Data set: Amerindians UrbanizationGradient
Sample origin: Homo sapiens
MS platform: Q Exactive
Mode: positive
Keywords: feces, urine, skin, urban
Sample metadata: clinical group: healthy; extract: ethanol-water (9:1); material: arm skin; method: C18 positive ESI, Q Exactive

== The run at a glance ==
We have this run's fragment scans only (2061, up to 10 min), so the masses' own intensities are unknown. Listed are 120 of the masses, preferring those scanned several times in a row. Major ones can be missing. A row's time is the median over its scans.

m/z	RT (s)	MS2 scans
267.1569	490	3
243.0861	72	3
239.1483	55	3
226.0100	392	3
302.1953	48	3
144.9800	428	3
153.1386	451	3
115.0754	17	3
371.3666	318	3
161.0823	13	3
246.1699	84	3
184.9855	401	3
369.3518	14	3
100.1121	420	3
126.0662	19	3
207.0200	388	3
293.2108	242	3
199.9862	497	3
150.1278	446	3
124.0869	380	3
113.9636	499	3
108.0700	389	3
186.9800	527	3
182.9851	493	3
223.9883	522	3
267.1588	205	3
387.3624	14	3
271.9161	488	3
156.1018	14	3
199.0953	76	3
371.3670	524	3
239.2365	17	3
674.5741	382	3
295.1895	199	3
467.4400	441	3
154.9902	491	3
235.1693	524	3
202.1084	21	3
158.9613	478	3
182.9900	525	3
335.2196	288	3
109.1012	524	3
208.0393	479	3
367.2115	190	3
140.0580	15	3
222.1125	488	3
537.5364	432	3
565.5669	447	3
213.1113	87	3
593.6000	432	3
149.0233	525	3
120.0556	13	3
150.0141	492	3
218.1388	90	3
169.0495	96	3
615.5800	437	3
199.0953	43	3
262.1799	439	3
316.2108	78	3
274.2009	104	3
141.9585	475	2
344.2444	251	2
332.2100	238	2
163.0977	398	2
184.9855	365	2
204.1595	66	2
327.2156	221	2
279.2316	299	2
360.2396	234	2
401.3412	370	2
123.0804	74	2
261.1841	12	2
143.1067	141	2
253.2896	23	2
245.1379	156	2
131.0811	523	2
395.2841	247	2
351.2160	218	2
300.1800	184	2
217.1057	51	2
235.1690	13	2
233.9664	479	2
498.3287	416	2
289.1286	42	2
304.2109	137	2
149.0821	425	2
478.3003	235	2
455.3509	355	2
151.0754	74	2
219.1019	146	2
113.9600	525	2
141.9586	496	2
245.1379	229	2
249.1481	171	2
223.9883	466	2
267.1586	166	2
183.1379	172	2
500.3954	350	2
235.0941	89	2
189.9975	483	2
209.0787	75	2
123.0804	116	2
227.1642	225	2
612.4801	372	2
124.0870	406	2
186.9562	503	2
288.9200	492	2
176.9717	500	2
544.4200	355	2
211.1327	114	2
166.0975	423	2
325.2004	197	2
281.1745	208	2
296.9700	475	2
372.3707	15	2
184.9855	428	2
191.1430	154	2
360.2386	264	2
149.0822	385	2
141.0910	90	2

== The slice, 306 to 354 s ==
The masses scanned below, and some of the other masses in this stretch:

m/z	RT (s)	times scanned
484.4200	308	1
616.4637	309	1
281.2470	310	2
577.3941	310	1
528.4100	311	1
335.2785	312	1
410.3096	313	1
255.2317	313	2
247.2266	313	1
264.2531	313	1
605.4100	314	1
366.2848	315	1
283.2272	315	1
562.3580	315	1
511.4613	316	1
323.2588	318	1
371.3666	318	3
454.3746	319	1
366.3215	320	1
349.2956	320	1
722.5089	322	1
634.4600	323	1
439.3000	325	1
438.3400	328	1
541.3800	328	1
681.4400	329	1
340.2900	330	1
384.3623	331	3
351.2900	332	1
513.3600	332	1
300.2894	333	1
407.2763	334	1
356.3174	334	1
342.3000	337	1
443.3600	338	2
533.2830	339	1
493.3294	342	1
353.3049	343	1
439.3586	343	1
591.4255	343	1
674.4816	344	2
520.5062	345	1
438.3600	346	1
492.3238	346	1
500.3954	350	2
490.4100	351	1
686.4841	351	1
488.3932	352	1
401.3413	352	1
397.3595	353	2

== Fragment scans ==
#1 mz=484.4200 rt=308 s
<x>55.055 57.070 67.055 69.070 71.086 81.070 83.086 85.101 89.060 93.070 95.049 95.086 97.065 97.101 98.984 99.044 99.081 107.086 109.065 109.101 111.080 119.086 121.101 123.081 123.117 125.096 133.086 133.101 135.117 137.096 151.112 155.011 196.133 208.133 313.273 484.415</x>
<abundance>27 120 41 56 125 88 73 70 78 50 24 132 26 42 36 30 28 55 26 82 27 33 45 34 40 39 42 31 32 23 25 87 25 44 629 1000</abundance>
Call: By mass alone: 135.117 C10H15+, 123.117 C9H15+, 119.086 C9H11+, 109.101 C8H13+, 107.086 C8H11+, 97.101 C7H13+, 95.086 C7H11+, 93.070 C7H9+, 89.060 C4H9O2+, 85.101 C6H13+, 83.086 C6H11+, 81.070 C6H9+, 71.086 C5H11+, 69.070 C5H9+, 67.055 C5H7+, 57.070 C4H9+. Formula: undetermined. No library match.

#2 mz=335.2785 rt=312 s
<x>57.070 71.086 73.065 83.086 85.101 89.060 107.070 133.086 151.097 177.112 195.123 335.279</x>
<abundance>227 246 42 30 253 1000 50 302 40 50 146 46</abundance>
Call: Ion formula C18H39O5+; adduct and structure open.
Annotated peaks: 57.070: C4H9+ | 71.086: C5H11+ | 73.065: C4H9O+ | 85.101: C6H13+ | 107.070: C4H11O3+ | 195.123: C8H19O5+ | 335.279: precursor

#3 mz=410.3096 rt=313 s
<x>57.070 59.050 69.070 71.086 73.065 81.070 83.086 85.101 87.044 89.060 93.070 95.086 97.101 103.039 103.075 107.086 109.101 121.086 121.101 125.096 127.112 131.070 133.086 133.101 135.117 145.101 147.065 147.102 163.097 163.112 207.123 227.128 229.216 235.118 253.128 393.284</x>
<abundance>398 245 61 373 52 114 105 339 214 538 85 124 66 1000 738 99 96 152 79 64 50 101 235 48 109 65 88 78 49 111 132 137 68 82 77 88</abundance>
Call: C20H44NO7+; most likely C20H40O7 as [M+NH4]+. No structure assigned.
Annotated peaks: 57.070: C4H9+ | 59.050: C3H7O+ | 69.070: C5H9+ | 71.086: C5H11+ | 73.065: C4H9O+ | 81.070: C6H9+ | 83.086: C6H11+ | 85.101: C6H13+ | 87.044: C4H7O2+ | 89.060: C4H9O2+ | 93.070: C7H9+ | 95.086: C7H11+ | 97.101: C7H13+ | 103.039: C4H7O3+ | 103.075: C5H11O2+ | 107.086: C8H11+ | 109.101: C8H13+ | 127.112: C8H15O+ | 131.070: C6H11O3+ | 135.117: C10H15+ | 145.101: C11H13+ | 147.065: C6H11O4+ | 147.102: C7H15O3+ | 163.097: C7H15O4+ | 163.112: C11H15O+ | 207.123: C9H19O5+ | 229.216: C14H29O2+ | 253.128: C10H21O7+ | 393.284: C20H41O7+
Chance of each structure for C20H40O7 [M+NH4]+: 0.27 2-[2-[2-[2-(2-decoxyethoxy)ethoxy]ethoxy]ethoxy]acetic acid, CCCCCCCCCCOCCOCCOCCOCCOCC(=O)O | 0.73 something else

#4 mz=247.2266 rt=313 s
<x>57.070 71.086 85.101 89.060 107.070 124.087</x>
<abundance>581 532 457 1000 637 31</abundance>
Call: Ion formula C14H31O3+; adduct and structure open. Likely class: Organooxygen compounds.
Annotated peaks: 57.070: C4H9+ | 71.086: C5H11+ | 85.101: C6H13+ | 107.070: C4H11O3+

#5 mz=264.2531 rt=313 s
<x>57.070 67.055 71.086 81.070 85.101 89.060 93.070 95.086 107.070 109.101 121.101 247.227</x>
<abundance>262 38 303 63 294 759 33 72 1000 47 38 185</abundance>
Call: C14H34NO3+; most likely C14H30O3 as [M+NH4]+. No structure assigned.
Annotated peaks: 57.070: C4H9+ | 71.086: C5H11+ | 81.070: C6H9+ | 85.101: C6H13+ | 95.086: C7H11+ | 107.070: C4H11O3+ | 109.101: C8H13+ | 247.227: C14H31O3+
Chance of each structure for C14H30O3 [M+NH4]+: 0.24 2-(2-decoxyethoxy)ethanol, CCCCCCCCCCOCCOCCO | 0.08 2-[2-(8-methylnonoxy)ethoxy]ethanol, CC(C)CCCCCCCOCCOCCO | 0.04 2-[2-(7-methylnonoxy)ethoxy]ethanol, CCC(C)CCCCCCOCCOCCO | 0.64 something else

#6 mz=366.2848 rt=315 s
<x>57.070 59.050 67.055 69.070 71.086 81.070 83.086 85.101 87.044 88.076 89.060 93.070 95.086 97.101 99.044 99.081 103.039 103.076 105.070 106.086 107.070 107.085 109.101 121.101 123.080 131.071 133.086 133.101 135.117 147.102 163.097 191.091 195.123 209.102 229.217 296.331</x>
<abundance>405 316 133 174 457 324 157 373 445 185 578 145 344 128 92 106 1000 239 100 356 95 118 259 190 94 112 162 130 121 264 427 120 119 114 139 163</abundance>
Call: Ion formula C18H40NO6+; adduct and structure open.
Annotated peaks: 57.070: C4H9+ | 59.050: C3H7O+ | 67.055: C5H7+ | 69.070: C5H9+ | 71.086: C5H11+ | 81.070: C6H9+ | 83.086: C6H11+ | 85.101: C6H13+ | 87.044: C4H7O2+ | 89.060: C4H9O2+ | 93.070: C7H9+ | 95.086: C7H11+ | 97.101: C7H13+ | 99.044: C5H7O2+ | 99.081: C6H11O+ | 103.039: C4H7O3+ | 103.076: C5H11O2+ | 105.070: C8H9+ | 107.070: C4H11O3+ | 107.085: C8H11+ | 109.101: C8H13+ | 131.071: C6H11O3+ | 135.117: C10H15+ | 147.102: C7H15O3+ | 163.097: C7H15O4+ | 191.091: C8H15O5+ | 195.123: C8H19O5+ | 209.102: C8H17O6+ | 229.217: C14H29O2+

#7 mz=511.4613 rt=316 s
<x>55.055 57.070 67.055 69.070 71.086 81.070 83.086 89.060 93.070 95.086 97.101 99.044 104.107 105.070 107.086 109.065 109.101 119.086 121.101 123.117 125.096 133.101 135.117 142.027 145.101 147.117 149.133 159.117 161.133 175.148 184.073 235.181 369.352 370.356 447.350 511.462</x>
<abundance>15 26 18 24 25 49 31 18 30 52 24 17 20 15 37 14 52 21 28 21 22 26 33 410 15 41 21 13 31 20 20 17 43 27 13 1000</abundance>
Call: By mass alone: 161.133 C12H17+, 149.133 C11H17+, 147.117 C11H15+, 135.117 C10H15+, 123.117 C9H15+, 119.086 C9H11+, 109.101 C8H13+, 107.086 C8H11+, 97.101 C7H13+, 95.086 C7H11+, 93.070 C7H9+, 83.086 C6H11+, 81.070 C6H9+, 71.086 C5H11+, 69.070 C5H9+, 57.070 C4H9+. Formula: undetermined. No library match.

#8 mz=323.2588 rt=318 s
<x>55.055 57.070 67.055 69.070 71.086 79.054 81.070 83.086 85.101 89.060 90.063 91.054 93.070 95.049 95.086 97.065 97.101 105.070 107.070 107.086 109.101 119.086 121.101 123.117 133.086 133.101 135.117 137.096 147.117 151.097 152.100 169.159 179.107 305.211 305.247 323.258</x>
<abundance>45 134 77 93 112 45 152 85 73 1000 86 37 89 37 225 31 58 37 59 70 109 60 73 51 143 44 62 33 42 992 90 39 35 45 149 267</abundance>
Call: C20H35O3+; most likely C20H34O3 as [M+H]+. No structure assigned.
Annotated peaks: 55.055: C4H7+ | 57.070: C4H9+ | 67.055: C5H7+ | 69.070: C5H9+ | 71.086: C5H11+ | 79.054: C6H7+ | 81.070: C6H9+ | 83.086: C6H11+ | 85.101: C6H13+ | 93.070: C7H9+ | 95.086: C7H11+ | 97.101: C7H13+ | 107.070: C4H11O3+ | 107.086: C8H11+ | 109.101: C8H13+ | 119.086: C9H11+ | 123.117: C9H15+ | 135.117: C10H15+ | 147.117: C11H15+ | 305.247: C20H33O2+ | 323.258: precursor

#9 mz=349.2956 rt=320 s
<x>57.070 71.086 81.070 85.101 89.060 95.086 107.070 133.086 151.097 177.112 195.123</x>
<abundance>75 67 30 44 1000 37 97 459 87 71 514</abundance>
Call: C19H41O5+; most likely C19H40O5 as [M+H]+. No structure assigned.
Annotated peaks: 57.070: C4H9+ | 71.086: C5H11+ | 85.101: C6H13+ | 107.070: C4H11O3+ | 151.097: C6H15O4+ | 195.123: C8H19O5+

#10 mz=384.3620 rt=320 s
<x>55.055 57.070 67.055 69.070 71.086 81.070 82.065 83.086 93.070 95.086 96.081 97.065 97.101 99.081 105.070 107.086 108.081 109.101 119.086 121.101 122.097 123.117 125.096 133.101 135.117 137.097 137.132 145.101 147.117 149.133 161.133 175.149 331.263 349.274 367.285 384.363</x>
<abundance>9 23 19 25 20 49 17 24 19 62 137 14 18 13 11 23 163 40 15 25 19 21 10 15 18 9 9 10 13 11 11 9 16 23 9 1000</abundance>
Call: The ion is best explained as C27H46N+.
Annotated peaks: 55.055: C4H7+ | 57.070: C4H9+ | 67.055: C5H7+ | 69.070: C5H9+ | 71.086: C5H11+ | 81.070: C6H9+ | 82.065: C5H8N+ | 83.086: C6H11+ | 93.070: C7H9+ | 95.086: C7H11+ | 96.081: C6H10N+ | 97.101: C7H13+ | 105.070: C8H9+ | 107.086: C8H11+ | 108.081: C7H10N+ | 109.101: C8H13+ | 119.086: C9H11+ | 122.097: C8H12N+ | 123.117: C9H15+ | 135.117: C10H15+ | 137.132: C10H17+ | 145.101: C11H13+ | 147.117: C11H15+ | 149.133: C11H17+ | 161.133: C12H17+ | 175.149: C13H19+ | 384.363: precursor

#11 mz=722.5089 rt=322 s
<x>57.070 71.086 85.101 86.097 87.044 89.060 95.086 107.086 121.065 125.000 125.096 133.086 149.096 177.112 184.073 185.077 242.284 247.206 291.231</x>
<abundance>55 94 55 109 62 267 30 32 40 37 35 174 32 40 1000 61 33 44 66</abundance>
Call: Precursor ion composition C41H73NO7P+; no structure assigned.
Annotated peaks: 57.070: C4H9+ | 71.086: C5H11+ | 85.101: C6H13+ | 86.097: C5H12N+ | 87.044: C4H7O2+ | 184.073: C5H15NO4P+ | 247.206: C17H27O+ | 291.231: C19H31O2+

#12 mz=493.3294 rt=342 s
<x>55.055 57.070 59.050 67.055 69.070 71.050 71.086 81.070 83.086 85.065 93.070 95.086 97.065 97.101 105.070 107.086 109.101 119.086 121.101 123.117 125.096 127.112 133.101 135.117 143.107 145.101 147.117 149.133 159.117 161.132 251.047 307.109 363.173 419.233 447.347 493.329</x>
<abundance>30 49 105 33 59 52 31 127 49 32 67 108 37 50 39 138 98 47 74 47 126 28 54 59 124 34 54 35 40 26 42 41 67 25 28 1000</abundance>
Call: C30H46NaO4+; most likely C30H46O4 as [M+Na]+. No structure assigned.
Annotated peaks: 55.055: C4H7+ | 57.070: C4H9+ | 59.050: C3H7O+ | 67.055: C5H7+ | 69.070: C5H9+ | 71.050: C4H7O+ | 71.086: C5H11+ | 81.070: C6H9+ | 83.086: C6H11+ | 85.065: C5H9O+ | 93.070: C7H9+ | 95.086: C7H11+ | 97.065: C6H9O+ | 97.101: C7H13+ | 105.070: C8H9+ | 107.086: C8H11+ | 109.101: C8H13+ | 119.086: C9H11+ | 123.117: C9H15+ | 127.112: C8H15O+ | 135.117: C10H15+ | 143.107: C8H15O2+ | 145.101: C11H13+ | 147.117: C11H15+ | 149.133: C11H17+ | 159.117: C12H15+ | 161.132: C12H17+ | 493.329: precursor

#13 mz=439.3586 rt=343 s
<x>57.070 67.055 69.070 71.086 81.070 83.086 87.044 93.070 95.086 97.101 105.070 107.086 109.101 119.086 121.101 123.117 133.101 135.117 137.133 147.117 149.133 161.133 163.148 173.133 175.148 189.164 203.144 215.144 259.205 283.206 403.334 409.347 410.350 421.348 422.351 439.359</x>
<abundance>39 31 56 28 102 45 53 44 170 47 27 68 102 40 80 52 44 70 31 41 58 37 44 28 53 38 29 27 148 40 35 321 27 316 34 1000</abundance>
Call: Ion formula probably C30H47O2+. This scan alone may not settle the call.
Annotated peaks: 57.070: C4H9+ | 67.055: C5H7+ | 69.070: C5H9+ | 71.086: C5H11+ | 81.070: C6H9+ | 83.086: C6H11+ | 87.044: C4H7O2+ | 93.070: C7H9+ | 95.086: C7H11+ | 97.101: C7H13+ | 105.070: C8H9+ | 107.086: C8H11+ | 109.101: C8H13+ | 119.086: C9H11+ | 123.117: C9H15+ | 135.117: C10H15+ | 137.133: C10H17+ | 147.117: C11H15+ | 149.133: C11H17+ | 161.133: C12H17+ | 163.148: C12H19+ | 173.133: C13H17+ | 175.148: C13H19+ | 189.164: C14H21+ | 203.144: C14H19O+ | 215.144: C15H19O+ | 259.205: C18H27O+ | 283.206: C20H27O+ | 409.347: C29H45O+ | 421.348: C30H45O+ | 439.359: precursor

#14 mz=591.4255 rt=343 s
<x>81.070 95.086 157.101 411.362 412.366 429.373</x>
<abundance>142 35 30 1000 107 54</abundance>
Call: [M+H]+ of C35H58O7; a weak lead is CCC(CCC(C)C1CCC2C3C(=O)C=C4CC(OC5OC(CO)C(O)C(O)C5O)CCC4(C)C3CCC12C)C(C)C or something close to it. Likely class: Steroids and steroid derivatives.
Annotated peaks: 81.070: C6H9+ | 411.362: C29H47O+ | 429.373: C29H49O2+

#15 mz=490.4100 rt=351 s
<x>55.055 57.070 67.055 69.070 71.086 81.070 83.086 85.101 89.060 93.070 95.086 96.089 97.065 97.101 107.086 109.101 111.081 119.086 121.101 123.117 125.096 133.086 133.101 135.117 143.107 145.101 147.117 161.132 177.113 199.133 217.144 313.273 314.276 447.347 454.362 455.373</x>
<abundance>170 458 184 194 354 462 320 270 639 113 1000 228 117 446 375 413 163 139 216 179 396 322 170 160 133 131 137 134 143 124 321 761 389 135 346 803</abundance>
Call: Ion formula probably C27H56NO6+.
Annotated peaks: 55.055: C4H7+ | 57.070: C4H9+ | 67.055: C5H7+ | 69.070: C5H9+ | 71.086: C5H11+ | 81.070: C6H9+ | 83.086: C6H11+ | 85.101: C6H13+ | 93.070: C7H9+ | 95.086: C7H11+ | 97.065: C6H9O+ | 97.101: C7H13+ | 107.086: C8H11+ | 109.101: C8H13+ | 111.081: C7H11O+ | 119.086: C9H11+ | 123.117: C9H15+ | 135.117: C10H15+ | 143.107: C8H15O2+ | 145.101: C11H13+ | 147.117: C11H15+ | 161.132: C12H17+ | 199.133: C11H19O3+ | 217.144: C11H21O4+ | 313.273: C19H37O3+ | 455.373: C27H51O5+

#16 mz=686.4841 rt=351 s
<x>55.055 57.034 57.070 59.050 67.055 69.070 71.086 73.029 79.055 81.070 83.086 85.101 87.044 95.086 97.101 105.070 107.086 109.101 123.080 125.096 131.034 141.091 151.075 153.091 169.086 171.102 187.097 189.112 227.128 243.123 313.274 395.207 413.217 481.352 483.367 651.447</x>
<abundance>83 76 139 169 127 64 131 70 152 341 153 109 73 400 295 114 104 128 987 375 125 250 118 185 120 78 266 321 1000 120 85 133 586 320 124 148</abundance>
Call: Ion formula probably C37H68NO10+.
Annotated peaks: 55.055: C4H7+ | 57.034: C3H5O+ | 57.070: C4H9+ | 59.050: C3H7O+ | 67.055: C5H7+ | 69.070: C5H9+ | 71.086: C5H11+ | 73.029: C3H5O2+ | 79.055: C6H7+ | 81.070: C6H9+ | 83.086: C6H11+ | 85.101: C6H13+ | 87.044: C4H7O2+ | 95.086: C7H11+ | 97.101: C7H13+ | 105.070: C8H9+ | 107.086: C8H11+ | 109.101: C8H13+ | 131.034: C5H7O4+ | 141.091: C8H13O2+ | 151.075: C9H11O2+ | 153.091: C9H13O2+ | 169.086: C9H13O3+ | 171.102: C9H15O3+ | 187.097: C9H15O4+ | 189.112: C9H17O4+ | 227.128: C12H19O4+ | 243.123: C12H19O5+ | 313.274: C19H37O3+ | 413.217: C21H33O8+ | 481.352: C28H49O6+ | 483.367: C28H51O6+ | 651.447: C37H63O9+

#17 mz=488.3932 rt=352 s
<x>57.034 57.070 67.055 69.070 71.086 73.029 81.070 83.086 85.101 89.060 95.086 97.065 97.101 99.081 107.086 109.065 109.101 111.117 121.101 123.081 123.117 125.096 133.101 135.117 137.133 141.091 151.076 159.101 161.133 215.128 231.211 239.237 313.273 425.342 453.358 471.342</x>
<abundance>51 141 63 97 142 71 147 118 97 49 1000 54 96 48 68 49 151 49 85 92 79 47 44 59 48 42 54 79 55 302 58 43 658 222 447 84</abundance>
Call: Ion formula probably C27H54NO6+.
Annotated peaks: 57.034: C3H5O+ | 57.070: C4H9+ | 67.055: C5H7+ | 69.070: C5H9+ | 71.086: C5H11+ | 73.029: C3H5O2+ | 81.070: C6H9+ | 83.086: C6H11+ | 85.101: C6H13+ | 95.086: C7H11+ | 97.065: C6H9O+ | 97.101: C7H13+ | 99.081: C6H11O+ | 107.086: C8H11+ | 109.065: C7H9O+ | 109.101: C8H13+ | 111.117: C8H15+ | 123.117: C9H15+ | 135.117: C10H15+ | 137.133: C10H17+ | 141.091: C8H13O2+ | 151.076: C9H11O2+ | 159.101: C8H15O3+ | 161.133: C12H17+ | 215.128: C11H19O4+ | 231.211: C17H27+ | 239.237: C16H31O+ | 313.273: C19H37O3+ | 453.358: C27H49O5+

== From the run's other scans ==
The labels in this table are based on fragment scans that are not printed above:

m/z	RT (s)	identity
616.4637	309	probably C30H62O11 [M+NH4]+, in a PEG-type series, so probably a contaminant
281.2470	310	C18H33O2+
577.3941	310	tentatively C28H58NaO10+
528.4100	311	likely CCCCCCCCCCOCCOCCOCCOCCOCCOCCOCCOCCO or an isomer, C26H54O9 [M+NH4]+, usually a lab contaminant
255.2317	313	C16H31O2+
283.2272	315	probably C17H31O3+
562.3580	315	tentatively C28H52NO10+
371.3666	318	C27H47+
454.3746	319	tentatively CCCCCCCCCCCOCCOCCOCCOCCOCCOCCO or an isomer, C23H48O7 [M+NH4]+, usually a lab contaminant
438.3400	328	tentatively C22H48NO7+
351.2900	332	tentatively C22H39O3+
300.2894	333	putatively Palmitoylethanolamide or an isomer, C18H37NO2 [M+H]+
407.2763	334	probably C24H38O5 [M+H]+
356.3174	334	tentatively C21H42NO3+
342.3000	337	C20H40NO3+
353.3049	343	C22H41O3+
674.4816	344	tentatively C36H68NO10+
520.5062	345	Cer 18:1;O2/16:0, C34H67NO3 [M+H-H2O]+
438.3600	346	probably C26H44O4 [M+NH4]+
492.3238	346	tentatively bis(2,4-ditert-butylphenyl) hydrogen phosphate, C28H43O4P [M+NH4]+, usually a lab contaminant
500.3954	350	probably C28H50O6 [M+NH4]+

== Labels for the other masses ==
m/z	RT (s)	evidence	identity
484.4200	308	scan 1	unassigned
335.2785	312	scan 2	C18H39O5+, in a PEG-type series, so probably a contaminant
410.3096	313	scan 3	probably C20H40O7 [M+NH4]+
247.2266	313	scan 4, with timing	probably [M+H]+ of the molecule that gives 264.2531 (C14H30O3), in a PEG-type series, so probably a contaminant
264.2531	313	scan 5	probably C14H30O3 [M+NH4]+, in a PEG-type series, so probably a contaminant
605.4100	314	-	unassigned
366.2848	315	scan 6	C18H40NO6+
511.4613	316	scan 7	unassigned
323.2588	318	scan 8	probably C20H34O3 [M+H]+
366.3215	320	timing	probably [M+NH4]+ of the molecule that gives 349.2956 (C19H40O5)
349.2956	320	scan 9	probably C19H40O5 [M+H]+
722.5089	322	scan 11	C41H73NO7P+
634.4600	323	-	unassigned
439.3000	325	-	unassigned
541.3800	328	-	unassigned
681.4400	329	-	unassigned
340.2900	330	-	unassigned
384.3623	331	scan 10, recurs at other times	C27H46N+ (perhaps background, or a peak's tail)
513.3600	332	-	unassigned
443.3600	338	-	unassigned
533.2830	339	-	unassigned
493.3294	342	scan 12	probably C30H46O4 [M+Na]+
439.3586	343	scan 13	tentatively C30H47O2+
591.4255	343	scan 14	tentatively CCC(CCC(C)C1CCC2C3C(=O)C=C4CC(OC5OC(CO)C(O)C(O)C5O)CCC4(C)C3CCC12C)C(C)C or an isomer, C35H58O7 [M+H]+
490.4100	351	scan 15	tentatively C27H56NO6+
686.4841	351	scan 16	tentatively C37H68NO10+
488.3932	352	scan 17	tentatively C27H54NO6+
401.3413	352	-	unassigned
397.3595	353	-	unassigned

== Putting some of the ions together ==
- At 313 s, 2 masses probably come from one molecule, C14H30O3, in a PEG-type series, so probably a contaminant: 264.2531 [M+NH4]+ and 247.2266 [M+H]+.
- At 320 s, 2 masses probably come from one molecule, C19H40O5: 349.2956 [M+H]+ and 366.3215 [M+NH4]+.